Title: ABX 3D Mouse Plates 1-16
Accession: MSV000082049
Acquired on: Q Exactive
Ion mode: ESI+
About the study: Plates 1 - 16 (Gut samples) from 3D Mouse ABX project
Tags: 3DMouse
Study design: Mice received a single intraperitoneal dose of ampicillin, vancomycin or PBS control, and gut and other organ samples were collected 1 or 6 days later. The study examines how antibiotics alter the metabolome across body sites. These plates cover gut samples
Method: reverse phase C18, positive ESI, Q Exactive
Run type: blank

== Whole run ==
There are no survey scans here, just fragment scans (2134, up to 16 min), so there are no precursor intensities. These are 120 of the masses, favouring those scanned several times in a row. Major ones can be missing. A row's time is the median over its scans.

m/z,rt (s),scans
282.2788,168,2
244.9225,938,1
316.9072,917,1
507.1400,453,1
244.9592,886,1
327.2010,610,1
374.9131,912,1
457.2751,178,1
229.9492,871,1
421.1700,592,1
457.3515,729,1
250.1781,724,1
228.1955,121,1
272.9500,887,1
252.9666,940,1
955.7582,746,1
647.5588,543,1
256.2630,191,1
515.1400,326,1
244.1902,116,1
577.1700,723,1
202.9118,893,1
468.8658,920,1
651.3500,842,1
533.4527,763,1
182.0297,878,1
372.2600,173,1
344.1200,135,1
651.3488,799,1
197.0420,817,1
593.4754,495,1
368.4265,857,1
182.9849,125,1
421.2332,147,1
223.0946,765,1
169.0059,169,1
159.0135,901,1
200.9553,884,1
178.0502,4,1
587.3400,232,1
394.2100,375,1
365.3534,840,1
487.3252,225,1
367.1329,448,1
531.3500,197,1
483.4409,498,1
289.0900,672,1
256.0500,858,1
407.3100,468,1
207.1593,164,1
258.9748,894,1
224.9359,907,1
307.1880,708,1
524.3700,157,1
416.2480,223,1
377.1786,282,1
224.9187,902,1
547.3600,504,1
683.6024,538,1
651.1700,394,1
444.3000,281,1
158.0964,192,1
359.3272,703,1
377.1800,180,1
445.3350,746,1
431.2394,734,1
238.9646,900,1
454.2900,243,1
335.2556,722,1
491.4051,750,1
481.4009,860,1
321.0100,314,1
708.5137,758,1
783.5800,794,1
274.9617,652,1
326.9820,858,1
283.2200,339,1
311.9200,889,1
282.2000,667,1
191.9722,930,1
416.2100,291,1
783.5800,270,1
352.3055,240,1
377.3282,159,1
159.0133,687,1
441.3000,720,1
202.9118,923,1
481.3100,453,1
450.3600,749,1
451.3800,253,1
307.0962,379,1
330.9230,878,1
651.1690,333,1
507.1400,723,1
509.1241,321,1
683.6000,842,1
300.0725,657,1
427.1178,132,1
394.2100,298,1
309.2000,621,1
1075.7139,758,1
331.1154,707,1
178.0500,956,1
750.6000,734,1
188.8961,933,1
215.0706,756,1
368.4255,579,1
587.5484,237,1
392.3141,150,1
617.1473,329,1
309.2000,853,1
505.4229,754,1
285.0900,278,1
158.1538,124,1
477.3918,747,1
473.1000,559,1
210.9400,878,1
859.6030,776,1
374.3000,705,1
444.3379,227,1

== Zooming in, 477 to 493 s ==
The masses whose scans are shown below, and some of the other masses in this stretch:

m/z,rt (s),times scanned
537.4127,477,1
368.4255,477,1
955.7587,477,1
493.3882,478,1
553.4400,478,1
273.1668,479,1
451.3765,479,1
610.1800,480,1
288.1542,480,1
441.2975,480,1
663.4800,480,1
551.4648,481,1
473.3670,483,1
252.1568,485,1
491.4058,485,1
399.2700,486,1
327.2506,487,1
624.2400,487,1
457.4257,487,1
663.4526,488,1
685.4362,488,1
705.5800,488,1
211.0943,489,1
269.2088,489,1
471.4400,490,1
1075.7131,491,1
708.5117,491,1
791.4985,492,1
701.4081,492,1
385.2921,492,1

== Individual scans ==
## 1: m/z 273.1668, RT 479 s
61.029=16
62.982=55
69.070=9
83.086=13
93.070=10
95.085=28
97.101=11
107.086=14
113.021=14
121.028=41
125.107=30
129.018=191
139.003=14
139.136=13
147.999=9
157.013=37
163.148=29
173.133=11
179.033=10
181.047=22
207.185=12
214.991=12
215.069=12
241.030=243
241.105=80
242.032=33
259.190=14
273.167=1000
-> Fragments with one fitting formula: 163.148 C12H19+, 125.107 C7H13N2+, 107.086 C8H11+, 95.085 C7H11+, 83.086 C6H11+, 61.029 C2H5O2+.

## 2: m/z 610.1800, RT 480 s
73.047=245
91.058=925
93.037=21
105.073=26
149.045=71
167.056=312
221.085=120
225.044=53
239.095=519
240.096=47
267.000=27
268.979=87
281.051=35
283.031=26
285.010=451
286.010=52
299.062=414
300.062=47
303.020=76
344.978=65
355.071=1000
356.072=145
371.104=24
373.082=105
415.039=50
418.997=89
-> Likely siloxane background ion. Estimated probability 0.95.

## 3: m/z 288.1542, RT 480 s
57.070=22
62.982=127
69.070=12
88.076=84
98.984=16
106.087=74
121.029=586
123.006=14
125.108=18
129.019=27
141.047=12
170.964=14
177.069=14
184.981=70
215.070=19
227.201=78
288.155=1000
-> Fragments with one fitting formula: 106.087 C4H12NO2+, 88.076 C4H10NO+.

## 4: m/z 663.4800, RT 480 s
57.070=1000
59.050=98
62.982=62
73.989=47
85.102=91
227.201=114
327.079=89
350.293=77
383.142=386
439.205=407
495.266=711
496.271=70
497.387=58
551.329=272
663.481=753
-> Fragments with one fitting formula: 85.102 C6H13+, 59.050 C3H7O+, 57.070 C4H9+.

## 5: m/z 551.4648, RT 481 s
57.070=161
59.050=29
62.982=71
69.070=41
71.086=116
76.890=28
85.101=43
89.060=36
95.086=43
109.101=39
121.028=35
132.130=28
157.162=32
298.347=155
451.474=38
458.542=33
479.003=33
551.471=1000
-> Fragments with one fitting formula: 109.101 C8H13+, 95.086 C7H11+, 89.060 C4H9O2+, 85.101 C6H13+, 71.086 C5H11+, 69.070 C5H9+, 59.050 C3H7O+, 57.070 C4H9+. Possible markers: 89.060 (polyethylene glycol unit).

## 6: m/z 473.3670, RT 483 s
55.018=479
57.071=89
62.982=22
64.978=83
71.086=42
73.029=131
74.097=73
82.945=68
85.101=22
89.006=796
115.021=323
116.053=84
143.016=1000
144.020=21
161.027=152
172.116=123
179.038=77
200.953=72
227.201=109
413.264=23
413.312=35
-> Ranked ion formulas (unconfirmed): C27H53O4S+, score 0.19. Fragments with one fitting formula: 74.097 C4H12N+, 73.029 C3H5O2+, 57.071 C4H9+, 55.018 C3H3O+.

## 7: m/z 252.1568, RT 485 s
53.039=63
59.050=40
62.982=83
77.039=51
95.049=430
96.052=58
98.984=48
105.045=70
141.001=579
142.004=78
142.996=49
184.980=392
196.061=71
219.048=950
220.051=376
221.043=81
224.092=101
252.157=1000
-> Fragments with one fitting formula: 53.039 C4H5+.

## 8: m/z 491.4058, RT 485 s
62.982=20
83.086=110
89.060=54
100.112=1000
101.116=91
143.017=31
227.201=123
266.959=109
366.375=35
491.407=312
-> Ranked ion formulas (unconfirmed): C26H55N2O6+, score 0.33. Fragments with one fitting formula: 100.112 C6H14N+, 89.060 C4H9O2+, 83.086 C6H11+.

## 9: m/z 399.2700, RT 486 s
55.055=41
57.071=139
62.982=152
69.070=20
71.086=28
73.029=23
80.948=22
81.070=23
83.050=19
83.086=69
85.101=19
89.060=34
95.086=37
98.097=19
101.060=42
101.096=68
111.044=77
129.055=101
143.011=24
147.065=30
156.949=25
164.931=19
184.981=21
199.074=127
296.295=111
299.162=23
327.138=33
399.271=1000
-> Fragments with one fitting formula: 98.097 C6H12N+, 95.086 C7H11+, 89.060 C4H9O2+, 85.101 C6H13+, 83.086 C6H11+, 83.050 C5H7O+, 81.070 C6H9+, 73.029 C3H5O2+, 71.086 C5H11+, 69.070 C5H9+, 57.071 C4H9+, 55.055 C4H7+. Possible markers: 89.060 (polyethylene glycol unit).

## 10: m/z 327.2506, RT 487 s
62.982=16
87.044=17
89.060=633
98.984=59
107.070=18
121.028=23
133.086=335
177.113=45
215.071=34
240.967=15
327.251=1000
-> Tentative composition C17H36NaO4+. Estimated probability 0.57.

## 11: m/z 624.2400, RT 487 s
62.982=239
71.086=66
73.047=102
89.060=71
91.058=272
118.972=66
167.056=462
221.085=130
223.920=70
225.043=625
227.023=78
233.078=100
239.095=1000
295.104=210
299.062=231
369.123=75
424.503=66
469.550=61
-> Likely siloxane background ion. Estimated probability 0.95.

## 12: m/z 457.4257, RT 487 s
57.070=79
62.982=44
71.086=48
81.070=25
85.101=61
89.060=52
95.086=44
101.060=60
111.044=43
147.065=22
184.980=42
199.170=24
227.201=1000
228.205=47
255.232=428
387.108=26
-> [M+H]+ of C28H56O4; a weak lead is 2-(2-dodecoxyethoxy)ethyl dodecanoate, CCCCCCCCCCCCOCCOCCOC(=O)CCCCCCCCCCC or something close to it. Estimated probability 0.63.
Assigned peaks:
- 57.070 = C4H9+
- 71.086 = C5H11+
- 85.101 = C6H13+
- 95.086 = C7H11+
- 101.060 = C5H9O2+
- 111.044 = C6H7O2+
- 227.201 = C14H27O2+
- 255.232 = C16H31O2+

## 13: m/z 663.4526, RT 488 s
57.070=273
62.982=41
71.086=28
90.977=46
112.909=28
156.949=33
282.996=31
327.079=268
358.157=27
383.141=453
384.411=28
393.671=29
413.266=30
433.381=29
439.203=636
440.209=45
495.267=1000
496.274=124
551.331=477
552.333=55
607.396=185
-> Likely Tris(2,4-di-tert-butylphenyl)phosphate, CC(C)(C)c1ccc(OP(=O)(Oc2ccc(C(C)(C)C)cc2C(C)(C)C)Oc2ccc(C(C)(C)C)cc2C(C)(C)C)c(C(C)(C)C)c1 or a close isomer (C42H63O4P, [M+H]+). Estimated probability 0.73. Class: Organic phosphoric acids and derivatives.
Assigned peaks:
- 57.070 = C4H9+
- 327.079 = C18H16O4P+
- 383.141 = C22H24O4P+
- 439.203 = C26H32O4P+
- 495.267 = C30H40O4P+
- 496.274 = C30H41O4P+•
- 551.331 = C34H48O4P+
Possible structures for C42H63O4P [M+H]+ (probability):
- Tris(2,4-di-tert-butylphenyl)phosphate, CC(C)(C)c1ccc(OP(=O)(Oc2ccc(C(C)(C)C)cc2C(C)(C)C)Oc2ccc(C(C)(C)C)cc2C(C)(C)C)c(C(C)(C)C)c1: 40%
- something else: 60%

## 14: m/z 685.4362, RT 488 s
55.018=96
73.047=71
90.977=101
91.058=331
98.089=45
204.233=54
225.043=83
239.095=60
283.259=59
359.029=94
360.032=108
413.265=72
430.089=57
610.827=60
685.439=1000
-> The ion is C42H63NaO4P+. This ion alone may not settle the call.

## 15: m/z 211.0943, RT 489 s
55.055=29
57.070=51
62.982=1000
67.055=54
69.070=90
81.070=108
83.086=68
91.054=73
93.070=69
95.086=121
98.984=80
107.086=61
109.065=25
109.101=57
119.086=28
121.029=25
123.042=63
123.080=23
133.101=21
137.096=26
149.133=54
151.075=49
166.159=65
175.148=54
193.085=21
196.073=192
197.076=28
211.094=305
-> Tentative composition C9H16NaO4+. The call may need more than this one scan.

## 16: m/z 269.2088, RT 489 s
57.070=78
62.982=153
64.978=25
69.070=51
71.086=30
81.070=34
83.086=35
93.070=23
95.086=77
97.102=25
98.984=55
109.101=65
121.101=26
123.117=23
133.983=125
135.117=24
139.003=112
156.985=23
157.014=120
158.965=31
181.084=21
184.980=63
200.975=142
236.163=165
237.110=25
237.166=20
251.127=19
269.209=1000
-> Fragments with one fitting formula: 71.086 C5H11+, 69.070 C5H9+, 57.070 C4H9+.

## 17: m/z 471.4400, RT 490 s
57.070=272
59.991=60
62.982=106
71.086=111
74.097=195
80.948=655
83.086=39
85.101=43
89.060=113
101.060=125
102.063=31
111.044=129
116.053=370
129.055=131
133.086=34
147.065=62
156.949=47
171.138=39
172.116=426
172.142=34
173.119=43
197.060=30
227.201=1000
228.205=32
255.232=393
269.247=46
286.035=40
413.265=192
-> Tentative composition C29H59O4+. Estimated probability 0.63.
Assigned peaks:
- 57.070 = C4H9+
- 71.086 = C5H11+
- 85.101 = C6H13+
- 101.060 = C5H9O2+
- 111.044 = C6H7O2+
- 129.055 = C6H9O3+
- 147.065 = C6H11O4+
- 227.201 = C14H27O2+
- 255.232 = C16H31O2+
- 269.247 = C17H33O2+
Possible structures for C29H58O4 [M+H]+ (probability):
- 2-(2-tridecoxyethoxy)ethyl dodecanoate, CCCCCCCCCCCCCOCCOCCOC(=O)CCCCCCCCCCC: 29%
- something else: 71%

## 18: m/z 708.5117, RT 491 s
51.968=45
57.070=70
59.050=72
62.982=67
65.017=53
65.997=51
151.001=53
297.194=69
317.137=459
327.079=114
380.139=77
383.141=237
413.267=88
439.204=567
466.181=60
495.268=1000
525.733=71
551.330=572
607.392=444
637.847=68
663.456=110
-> Neutral losses: C2H7N to 663.456. Fragments with one fitting formula: 59.050 C3H7O+, 57.070 C4H9+.

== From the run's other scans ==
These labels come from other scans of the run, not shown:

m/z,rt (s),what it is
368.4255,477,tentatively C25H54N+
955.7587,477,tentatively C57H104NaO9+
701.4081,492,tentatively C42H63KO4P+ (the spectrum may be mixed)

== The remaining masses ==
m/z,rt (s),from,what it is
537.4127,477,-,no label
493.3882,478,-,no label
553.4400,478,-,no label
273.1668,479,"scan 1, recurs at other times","no label (perhaps background, or a peak's tail)"
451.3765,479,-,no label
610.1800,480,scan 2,probably a siloxane background ion
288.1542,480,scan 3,no label
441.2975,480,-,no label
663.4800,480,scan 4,no label
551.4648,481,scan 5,no label
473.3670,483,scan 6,no label
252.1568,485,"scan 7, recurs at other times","no label (perhaps background, or a peak's tail)"
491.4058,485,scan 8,no label
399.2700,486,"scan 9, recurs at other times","no label (perhaps background, or a peak's tail)"
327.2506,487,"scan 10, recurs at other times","tentatively C17H36NaO4+ (perhaps background, or a peak's tail)"
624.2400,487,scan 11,probably a siloxane background ion
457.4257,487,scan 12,"tentatively 2-(2-dodecoxyethoxy)ethyl dodecanoate or an isomer, C28H56O4 [M+H]+"
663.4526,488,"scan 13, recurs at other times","likely Tris(2,4-di-tert-butylphenyl)phosphate or an isomer, C42H63O4P [M+H]+, usually a lab contaminant (perhaps background, or a peak's tail)"
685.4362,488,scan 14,probably C42H63NaO4P+
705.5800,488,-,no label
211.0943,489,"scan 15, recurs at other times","tentatively C9H16NaO4+ (perhaps background, or a peak's tail)"
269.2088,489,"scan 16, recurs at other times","no label (perhaps background, or a peak's tail)"
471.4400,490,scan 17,tentatively C29H59O4+
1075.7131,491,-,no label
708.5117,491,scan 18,no label
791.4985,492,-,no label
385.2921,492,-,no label